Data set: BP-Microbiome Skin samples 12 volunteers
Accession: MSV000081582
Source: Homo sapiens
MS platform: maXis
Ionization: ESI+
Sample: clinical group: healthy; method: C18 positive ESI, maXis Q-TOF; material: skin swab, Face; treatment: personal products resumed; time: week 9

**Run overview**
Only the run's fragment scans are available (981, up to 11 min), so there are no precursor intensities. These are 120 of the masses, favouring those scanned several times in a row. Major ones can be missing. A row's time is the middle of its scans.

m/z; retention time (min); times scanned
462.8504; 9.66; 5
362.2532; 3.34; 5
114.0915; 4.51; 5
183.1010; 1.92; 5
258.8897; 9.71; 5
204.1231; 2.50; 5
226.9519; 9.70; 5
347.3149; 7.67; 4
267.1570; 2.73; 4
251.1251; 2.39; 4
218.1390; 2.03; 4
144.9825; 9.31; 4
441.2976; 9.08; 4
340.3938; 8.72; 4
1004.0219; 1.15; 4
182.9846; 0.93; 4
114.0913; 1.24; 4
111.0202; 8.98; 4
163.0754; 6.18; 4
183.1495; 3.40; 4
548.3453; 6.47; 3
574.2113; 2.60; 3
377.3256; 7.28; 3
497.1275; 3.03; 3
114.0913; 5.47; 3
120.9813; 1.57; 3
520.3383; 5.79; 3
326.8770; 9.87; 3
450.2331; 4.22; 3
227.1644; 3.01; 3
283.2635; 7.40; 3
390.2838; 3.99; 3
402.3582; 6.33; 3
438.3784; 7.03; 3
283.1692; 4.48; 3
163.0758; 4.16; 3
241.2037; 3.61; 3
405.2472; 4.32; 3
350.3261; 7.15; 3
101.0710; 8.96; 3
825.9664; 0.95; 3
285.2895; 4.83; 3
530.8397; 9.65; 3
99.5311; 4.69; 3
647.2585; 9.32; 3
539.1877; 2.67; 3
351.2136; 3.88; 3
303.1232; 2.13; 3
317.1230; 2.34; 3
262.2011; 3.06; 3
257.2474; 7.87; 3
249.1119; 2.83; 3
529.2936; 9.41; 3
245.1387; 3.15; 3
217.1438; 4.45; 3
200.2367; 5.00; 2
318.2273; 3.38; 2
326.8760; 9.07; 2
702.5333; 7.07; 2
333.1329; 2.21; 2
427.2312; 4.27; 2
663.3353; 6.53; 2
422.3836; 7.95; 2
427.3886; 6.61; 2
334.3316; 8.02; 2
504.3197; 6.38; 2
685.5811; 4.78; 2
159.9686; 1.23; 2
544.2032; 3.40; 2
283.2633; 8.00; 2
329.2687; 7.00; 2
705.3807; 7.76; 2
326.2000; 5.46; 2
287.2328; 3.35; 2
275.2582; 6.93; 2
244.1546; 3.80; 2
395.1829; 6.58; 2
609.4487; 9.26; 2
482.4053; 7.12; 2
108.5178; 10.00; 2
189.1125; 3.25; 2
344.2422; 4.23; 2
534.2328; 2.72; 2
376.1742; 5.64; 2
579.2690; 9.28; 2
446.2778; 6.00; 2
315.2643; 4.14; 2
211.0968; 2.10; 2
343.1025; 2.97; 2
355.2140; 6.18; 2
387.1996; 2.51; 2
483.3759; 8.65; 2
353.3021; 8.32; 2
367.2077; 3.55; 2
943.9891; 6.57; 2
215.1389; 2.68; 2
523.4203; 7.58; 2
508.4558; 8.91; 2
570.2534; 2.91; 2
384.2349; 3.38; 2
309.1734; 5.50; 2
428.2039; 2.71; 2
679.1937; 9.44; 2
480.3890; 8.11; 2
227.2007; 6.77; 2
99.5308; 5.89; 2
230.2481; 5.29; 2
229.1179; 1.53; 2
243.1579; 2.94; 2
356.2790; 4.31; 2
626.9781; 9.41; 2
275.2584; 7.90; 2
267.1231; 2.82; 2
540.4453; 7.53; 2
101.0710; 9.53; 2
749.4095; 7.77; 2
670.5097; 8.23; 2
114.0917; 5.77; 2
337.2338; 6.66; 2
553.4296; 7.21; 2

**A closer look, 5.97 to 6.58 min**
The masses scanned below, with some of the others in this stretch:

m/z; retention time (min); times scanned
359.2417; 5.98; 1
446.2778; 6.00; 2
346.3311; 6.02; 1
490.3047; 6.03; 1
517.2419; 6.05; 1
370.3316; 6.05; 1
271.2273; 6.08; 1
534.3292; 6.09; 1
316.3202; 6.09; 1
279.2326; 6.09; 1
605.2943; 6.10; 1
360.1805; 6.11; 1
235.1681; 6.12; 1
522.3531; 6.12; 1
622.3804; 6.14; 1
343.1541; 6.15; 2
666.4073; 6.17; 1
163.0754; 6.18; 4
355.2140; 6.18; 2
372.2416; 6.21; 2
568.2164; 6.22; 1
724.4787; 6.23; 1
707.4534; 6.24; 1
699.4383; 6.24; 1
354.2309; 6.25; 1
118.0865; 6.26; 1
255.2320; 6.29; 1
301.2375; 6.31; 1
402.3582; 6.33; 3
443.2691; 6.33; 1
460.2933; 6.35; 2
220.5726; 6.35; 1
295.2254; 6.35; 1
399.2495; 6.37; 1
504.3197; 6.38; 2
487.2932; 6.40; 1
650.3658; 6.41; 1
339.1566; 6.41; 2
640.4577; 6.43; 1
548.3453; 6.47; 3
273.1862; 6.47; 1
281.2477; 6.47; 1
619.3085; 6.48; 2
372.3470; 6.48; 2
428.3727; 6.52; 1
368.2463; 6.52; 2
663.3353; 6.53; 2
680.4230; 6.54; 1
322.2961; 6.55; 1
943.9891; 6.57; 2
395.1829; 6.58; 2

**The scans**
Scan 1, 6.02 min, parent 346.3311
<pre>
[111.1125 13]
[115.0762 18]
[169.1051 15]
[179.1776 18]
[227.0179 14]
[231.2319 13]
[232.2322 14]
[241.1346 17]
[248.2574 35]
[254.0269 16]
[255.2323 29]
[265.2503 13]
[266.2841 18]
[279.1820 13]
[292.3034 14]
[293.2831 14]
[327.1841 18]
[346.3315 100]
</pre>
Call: Ion formula probably C20H44NO3+. This scan alone may not settle the call.

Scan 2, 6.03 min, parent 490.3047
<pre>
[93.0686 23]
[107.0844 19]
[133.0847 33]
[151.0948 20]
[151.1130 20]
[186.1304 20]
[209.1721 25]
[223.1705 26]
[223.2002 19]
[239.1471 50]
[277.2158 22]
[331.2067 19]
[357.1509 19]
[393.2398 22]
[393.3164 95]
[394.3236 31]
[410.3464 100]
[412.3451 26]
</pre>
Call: Losses from the precursor: SO3 to 410.3464. Composition C21H48NO9S+; not identified further. This scan alone may not settle the call.

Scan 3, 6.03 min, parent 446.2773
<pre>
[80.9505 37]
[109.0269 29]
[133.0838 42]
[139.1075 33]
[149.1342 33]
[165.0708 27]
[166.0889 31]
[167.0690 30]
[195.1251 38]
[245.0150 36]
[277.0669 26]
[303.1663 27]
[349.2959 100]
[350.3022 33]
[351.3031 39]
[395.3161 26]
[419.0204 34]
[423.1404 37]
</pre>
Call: Ion formula probably C19H44NO8S+. This scan alone may not settle the call. Much of the strong signal is not assigned to this ion.

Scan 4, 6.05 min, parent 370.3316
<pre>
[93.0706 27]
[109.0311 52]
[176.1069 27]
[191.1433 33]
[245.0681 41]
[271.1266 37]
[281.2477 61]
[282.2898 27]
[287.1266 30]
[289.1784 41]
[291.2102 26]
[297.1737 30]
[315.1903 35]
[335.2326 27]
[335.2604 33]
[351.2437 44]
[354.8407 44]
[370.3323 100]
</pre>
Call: Assigned ions: 281.2477 C18H33O2+, 191.1433 C13H19O+, 93.0706 C7H9+. Ion formula probably C22H44NO3+. Much of the strong signal is not assigned to this ion.

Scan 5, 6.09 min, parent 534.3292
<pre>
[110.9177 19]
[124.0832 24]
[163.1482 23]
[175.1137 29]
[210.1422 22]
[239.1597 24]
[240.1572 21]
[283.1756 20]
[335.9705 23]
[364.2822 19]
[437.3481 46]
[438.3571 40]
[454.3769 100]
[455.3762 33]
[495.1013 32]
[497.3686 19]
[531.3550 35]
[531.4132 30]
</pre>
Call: Ion formula probably C23H52NO10S+. This scan alone may not settle the call.

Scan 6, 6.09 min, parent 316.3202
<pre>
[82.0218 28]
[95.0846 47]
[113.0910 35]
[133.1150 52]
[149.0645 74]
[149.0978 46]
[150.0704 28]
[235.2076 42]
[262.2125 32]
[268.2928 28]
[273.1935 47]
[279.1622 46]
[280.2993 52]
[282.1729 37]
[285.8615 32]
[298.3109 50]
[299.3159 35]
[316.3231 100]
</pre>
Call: Losses from the precursor: H2O to 298.3109, 2 H2O to 280.2993. Ion formula probably C19H42NO2+. This scan alone may not settle the call. Much of the strong signal is not assigned to this ion.

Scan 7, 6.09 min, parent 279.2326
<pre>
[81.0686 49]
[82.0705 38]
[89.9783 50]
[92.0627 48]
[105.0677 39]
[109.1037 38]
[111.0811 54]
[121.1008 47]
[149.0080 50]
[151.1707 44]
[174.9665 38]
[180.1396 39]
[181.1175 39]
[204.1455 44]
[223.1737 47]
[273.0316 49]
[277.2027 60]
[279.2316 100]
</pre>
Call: Fragments: 121.1008 C9H13+, 111.0811 C7H11O+, 81.0686 C6H9+. Ion formula probably C18H31O2+. Much of the strong signal is not assigned to this ion.

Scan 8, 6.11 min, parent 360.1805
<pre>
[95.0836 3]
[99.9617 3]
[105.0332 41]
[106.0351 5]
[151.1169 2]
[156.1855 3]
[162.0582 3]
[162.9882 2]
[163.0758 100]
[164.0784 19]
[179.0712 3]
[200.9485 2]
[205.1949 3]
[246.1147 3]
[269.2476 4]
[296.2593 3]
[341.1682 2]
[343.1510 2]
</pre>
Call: Composition C20H26NO5+; not identified further. This scan alone may not settle the call.

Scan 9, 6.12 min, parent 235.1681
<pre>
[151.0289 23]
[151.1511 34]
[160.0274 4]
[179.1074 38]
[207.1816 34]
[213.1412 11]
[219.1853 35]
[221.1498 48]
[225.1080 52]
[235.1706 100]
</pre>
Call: Ion formula probably C15H23O2+. This scan alone may not settle the call. Much of the strong signal is not assigned to this ion.

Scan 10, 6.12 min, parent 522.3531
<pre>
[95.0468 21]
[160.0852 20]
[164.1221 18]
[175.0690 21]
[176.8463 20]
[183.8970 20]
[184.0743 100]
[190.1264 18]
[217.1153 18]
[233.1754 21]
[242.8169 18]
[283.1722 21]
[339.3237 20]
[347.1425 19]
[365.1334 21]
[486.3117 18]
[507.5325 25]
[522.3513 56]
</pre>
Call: Composition C26H53NO7P+; not identified further. This scan alone may not settle the call.

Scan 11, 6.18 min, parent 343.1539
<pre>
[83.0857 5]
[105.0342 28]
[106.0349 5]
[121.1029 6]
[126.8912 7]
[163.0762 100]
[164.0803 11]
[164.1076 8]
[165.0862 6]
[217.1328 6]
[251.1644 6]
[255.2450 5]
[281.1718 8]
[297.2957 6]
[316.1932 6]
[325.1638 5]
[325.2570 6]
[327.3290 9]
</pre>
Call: Fragments: 163.0762 C10H11O2+, 105.0342 C7H5O+. [M+H]+ of C20H22O5; best candidate, uncertain: Di(propylene glycol) dibenzoate, CC(COCC(C)OC(=O)c1ccccc1)OC(=O)c1ccccc1.
Ranked candidates for C20H22O5 [M+H]+: Di(propylene glycol) dibenzoate, CC(COCC(C)OC(=O)c1ccccc1)OC(=O)c1ccccc1: 63% | 2-(2-benzoyloxypropoxy)propyl benzoate, CC(COC(=O)c1ccccc1)OCC(C)OC(=O)c1ccccc1: 8% | 3-(3-benzoyloxypropoxy)propyl benzoate, O=C(OCCCOCCCOC(=O)c1ccccc1)c1ccccc1: 7% | none of these: 22%

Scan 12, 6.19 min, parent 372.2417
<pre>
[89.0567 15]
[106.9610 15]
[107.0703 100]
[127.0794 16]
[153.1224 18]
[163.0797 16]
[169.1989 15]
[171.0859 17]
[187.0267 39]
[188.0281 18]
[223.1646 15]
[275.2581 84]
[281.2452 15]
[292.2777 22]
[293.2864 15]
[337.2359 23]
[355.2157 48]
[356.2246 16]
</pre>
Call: Losses from the precursor: NH3 to 355.2157. Composition C16H38NO6S+; not identified further. This scan alone may not settle the call.

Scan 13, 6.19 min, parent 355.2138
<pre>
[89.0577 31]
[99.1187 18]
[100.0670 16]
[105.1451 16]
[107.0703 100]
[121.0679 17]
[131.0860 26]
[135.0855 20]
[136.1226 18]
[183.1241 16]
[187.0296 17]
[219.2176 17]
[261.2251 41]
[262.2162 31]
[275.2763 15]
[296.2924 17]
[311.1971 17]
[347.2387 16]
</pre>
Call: Ion formula probably C16H35O6S+. This scan alone may not settle the call. Much of the strong signal is not assigned to this ion.

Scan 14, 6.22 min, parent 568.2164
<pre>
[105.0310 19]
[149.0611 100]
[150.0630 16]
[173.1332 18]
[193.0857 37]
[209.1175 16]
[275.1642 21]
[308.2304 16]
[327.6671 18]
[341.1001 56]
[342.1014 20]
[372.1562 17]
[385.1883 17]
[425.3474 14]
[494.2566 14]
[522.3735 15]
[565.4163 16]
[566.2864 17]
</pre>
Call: Fragments with one fitting formula: 173.1332 C13H17+.

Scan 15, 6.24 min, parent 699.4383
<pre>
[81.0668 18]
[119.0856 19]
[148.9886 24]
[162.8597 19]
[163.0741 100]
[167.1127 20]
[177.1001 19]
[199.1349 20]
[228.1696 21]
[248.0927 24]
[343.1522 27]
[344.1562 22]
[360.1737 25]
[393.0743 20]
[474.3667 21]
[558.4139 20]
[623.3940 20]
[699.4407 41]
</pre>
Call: Losses from the precursor: C2H8NO4P to 558.4139. Fragments with one fitting formula: 119.0856 C9H11+.

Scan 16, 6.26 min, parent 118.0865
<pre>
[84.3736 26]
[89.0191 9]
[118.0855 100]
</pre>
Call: Composition C5H12NO2+; not identified further. This scan alone may not settle the call.

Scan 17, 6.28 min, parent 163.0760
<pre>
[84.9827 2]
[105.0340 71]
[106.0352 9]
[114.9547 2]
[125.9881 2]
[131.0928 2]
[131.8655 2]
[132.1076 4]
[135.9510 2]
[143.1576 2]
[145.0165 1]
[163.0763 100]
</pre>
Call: Composition C10H11O2+; not identified further. This scan alone may not settle the call.
Ranked candidates for C10H10O2 [M+H]+: Benzoylacetone, CC(=O)CC(=O)c1ccccc1: 45% | Allyl benzoate, C=CCOC(=O)c1ccccc1: 12% | none of these: 43%

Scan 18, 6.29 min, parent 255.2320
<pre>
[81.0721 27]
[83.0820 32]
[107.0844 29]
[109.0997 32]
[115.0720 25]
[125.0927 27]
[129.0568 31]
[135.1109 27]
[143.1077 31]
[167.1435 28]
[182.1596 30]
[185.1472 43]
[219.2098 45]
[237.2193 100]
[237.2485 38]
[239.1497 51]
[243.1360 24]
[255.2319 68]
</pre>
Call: Losses from the precursor: 2 H2O to 219.2098. Fragment formulas: 237.2193 C16H29O+, 219.2098 C16H27+, 143.1077 C8H15O2+, 109.0997 C8H13+. Likely formula C16H30O2 ([M+H]+, ion C16H31O2+). Much of the strong signal is not assigned to this ion.

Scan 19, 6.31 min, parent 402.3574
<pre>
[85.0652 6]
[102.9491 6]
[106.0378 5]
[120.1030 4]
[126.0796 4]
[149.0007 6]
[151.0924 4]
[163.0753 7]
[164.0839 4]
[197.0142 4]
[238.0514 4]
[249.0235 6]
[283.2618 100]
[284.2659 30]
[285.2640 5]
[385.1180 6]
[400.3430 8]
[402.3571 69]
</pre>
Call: Tentatively 2-hexadecanoyloxyethyl-bis(2-hydroxyethyl)-methylazanium, CCCCCCCCCCCCCCCC(=O)OCC[N+](C)(CCO)CCO or a related isomer (C23H48NO4, [M]+). This scan alone may not settle the call.

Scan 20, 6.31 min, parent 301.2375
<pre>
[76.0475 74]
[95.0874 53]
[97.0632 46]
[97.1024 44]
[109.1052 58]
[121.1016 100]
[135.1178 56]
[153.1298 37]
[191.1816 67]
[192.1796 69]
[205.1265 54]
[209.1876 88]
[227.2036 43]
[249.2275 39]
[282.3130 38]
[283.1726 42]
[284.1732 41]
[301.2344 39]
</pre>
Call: Fragment formulas: 135.1178 C10H15+, 121.1016 C9H13+, 97.0632 C6H9O+. Ion formula probably C17H33O4+. Much of the strong signal is not assigned to this ion.

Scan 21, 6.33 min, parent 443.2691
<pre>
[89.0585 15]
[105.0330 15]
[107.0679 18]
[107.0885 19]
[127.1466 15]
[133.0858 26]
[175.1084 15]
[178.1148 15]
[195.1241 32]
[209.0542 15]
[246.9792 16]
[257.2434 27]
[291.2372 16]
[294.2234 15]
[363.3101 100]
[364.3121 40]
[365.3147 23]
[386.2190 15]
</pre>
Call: Losses from the precursor: SO3 to 363.3101. Ion formula probably C20H43O8S+. This scan alone may not settle the call. Much of the strong signal is not assigned to this ion.

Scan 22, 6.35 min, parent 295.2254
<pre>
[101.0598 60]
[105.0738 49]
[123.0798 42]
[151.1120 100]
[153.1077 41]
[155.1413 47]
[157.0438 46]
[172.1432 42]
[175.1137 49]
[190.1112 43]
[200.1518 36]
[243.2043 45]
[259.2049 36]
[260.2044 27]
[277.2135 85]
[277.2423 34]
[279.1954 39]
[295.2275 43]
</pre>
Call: Losses from the precursor: H2O to 277.2135, 2 H2O to 259.2049. Assigned product ions: 277.2135 C18H29O2+, 151.1120 C10H15O+, 123.0798 C8H11O+, 101.0598 C5H9O2+. Likely formula C18H30O3 ([M+H]+, ion C18H31O3+). Much of the strong signal is not assigned to this ion.

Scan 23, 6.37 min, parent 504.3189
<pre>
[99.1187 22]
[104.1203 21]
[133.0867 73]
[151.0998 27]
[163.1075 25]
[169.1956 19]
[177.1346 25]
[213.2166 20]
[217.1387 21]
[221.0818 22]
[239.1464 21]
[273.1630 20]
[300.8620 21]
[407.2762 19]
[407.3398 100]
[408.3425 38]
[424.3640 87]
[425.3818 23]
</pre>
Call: Losses from the precursor: SO3 to 424.3640. Ion formula probably C22H50NO9S+. This scan alone may not settle the call.

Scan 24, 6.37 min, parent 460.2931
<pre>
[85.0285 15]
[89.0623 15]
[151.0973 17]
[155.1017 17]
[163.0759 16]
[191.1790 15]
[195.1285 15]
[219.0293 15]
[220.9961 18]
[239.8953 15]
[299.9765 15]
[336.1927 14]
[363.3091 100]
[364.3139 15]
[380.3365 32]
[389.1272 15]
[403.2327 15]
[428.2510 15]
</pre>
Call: Losses from the precursor: SO3 to 380.3365. Composition C20H46NO8S+; not identified further. This scan alone may not settle the call.

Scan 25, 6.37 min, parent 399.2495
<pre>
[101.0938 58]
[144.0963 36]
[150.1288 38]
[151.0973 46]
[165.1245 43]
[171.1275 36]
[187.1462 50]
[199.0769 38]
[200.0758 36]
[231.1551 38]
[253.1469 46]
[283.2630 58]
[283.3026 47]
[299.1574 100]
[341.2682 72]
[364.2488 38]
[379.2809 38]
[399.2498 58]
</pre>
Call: Composition C18H40O7P+; not identified further. This scan alone may not settle the call. Much of the strong signal is not assigned to this ion.

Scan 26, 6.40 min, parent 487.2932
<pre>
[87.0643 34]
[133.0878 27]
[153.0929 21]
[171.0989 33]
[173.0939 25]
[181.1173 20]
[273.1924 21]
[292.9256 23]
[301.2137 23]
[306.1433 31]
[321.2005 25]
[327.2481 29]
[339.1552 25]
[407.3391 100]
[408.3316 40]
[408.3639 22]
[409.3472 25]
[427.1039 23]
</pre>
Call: Ion formula probably C22H47O9S+. This ion alone may not settle the call. Much of the strong signal is not assigned to this ion.

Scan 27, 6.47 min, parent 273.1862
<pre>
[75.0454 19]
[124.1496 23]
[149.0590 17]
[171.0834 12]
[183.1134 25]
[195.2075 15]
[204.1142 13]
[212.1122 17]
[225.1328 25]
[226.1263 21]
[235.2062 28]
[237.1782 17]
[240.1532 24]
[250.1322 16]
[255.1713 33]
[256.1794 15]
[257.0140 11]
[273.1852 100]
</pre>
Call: Ion formula probably C18H25O2+. This scan alone may not settle the call. Much of the strong signal is not assigned to this ion.

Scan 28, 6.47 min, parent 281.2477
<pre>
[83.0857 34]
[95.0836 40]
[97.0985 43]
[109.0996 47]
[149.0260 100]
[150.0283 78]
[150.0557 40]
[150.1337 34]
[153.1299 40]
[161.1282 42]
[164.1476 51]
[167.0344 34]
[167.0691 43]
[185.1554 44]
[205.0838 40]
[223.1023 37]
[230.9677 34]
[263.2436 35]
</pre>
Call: Ion formula probably C18H33O2+. Much of the strong signal is not assigned to this ion.

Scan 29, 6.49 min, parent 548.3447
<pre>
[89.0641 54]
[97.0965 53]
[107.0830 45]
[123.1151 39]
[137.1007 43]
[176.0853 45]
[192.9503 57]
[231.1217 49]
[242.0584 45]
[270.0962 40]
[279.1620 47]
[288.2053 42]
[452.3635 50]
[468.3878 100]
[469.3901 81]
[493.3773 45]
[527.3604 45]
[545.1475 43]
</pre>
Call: Losses from the precursor: SO3 to 468.3878. Ion formula probably C24H54NO10S+. This scan alone may not settle the call. Much of the strong signal is not assigned to this ion.

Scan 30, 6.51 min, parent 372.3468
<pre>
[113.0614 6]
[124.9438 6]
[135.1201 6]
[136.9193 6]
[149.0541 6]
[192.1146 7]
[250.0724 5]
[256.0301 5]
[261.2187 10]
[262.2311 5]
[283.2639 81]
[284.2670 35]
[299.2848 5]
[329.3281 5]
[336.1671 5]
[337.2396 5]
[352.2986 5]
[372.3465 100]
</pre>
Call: Ion formula probably C22H46NO3+.

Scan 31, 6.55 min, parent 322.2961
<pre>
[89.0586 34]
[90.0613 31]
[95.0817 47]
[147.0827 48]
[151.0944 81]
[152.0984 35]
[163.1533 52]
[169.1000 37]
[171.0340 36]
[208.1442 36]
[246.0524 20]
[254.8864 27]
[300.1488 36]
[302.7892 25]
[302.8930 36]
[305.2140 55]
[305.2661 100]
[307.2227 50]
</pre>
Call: Composition C17H40NO4+; not identified further. This scan alone may not settle the call. Much of the strong signal is not assigned to this ion.

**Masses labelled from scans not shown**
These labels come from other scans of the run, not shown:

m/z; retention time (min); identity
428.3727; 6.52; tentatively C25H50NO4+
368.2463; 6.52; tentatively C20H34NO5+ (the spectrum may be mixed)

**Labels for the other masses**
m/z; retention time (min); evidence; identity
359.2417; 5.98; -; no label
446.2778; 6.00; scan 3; tentatively C19H44NO8S+ (the spectrum may be mixed), in a PEG-type series, so probably a contaminant
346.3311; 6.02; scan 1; tentatively C20H44NO3+
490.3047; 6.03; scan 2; probably C21H48NO9S+, in a PEG-type series, so probably a contaminant
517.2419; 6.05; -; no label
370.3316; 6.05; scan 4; tentatively C22H44NO3+ (the spectrum may be mixed)
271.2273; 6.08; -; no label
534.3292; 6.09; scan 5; tentatively C23H52NO10S+, in a PEG-type series, so probably a contaminant
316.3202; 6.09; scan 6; tentatively C19H42NO2+ (the spectrum may be mixed)
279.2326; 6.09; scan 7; tentatively C18H31O2+ (the spectrum may be mixed)
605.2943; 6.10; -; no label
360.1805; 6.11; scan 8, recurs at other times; probably C20H26NO5+ (perhaps background, or a peak's tail)
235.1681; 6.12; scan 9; tentatively C15H23O2+ (the spectrum may be mixed)
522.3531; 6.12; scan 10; probably C26H53NO7P+
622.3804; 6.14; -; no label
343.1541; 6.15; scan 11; tentatively Di(propylene glycol) dibenzoate, C20H22O5 [M+H]+, usually a lab contaminant
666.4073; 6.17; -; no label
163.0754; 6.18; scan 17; probably C10H11O2+
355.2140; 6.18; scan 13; tentatively C16H35O6S+ (the spectrum may be mixed)
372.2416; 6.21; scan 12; probably C16H38NO6S+
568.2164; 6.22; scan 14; no label
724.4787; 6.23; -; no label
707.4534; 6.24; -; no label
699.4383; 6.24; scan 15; no label
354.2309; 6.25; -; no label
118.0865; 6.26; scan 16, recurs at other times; probably C5H12NO2+ (perhaps background, or a peak's tail)
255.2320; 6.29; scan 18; probably C16H30O2 [M+H]+ (the spectrum may be mixed)
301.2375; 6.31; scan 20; tentatively C17H33O4+ (the spectrum may be mixed)
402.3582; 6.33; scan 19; tentatively 2-hexadecanoyloxyethyl-bis(2-hydroxyethyl)-methylazanium or an isomer, C23H48NO4 [M]+, usually a lab contaminant
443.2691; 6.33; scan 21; tentatively C20H43O8S+ (the spectrum may be mixed)
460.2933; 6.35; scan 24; probably C20H46NO8S+
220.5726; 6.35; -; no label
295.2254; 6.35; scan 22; probably C18H30O3 [M+H]+ (the spectrum may be mixed)
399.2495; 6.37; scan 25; probably C18H40O7P+ (the spectrum may be mixed)
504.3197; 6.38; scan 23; tentatively C22H50NO9S+
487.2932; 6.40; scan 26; tentatively C22H47O9S+ (the spectrum may be mixed)
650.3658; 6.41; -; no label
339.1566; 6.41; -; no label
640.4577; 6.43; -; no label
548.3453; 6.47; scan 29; tentatively C24H54NO10S+ (the spectrum may be mixed)
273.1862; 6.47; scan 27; tentatively C18H25O2+ (the spectrum may be mixed)
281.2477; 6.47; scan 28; tentatively C18H33O2+ (the spectrum may be mixed)
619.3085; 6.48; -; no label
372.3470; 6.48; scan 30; tentatively C22H46NO3+
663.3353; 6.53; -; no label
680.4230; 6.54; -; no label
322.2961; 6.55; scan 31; probably C17H40NO4+ (the spectrum may be mixed)
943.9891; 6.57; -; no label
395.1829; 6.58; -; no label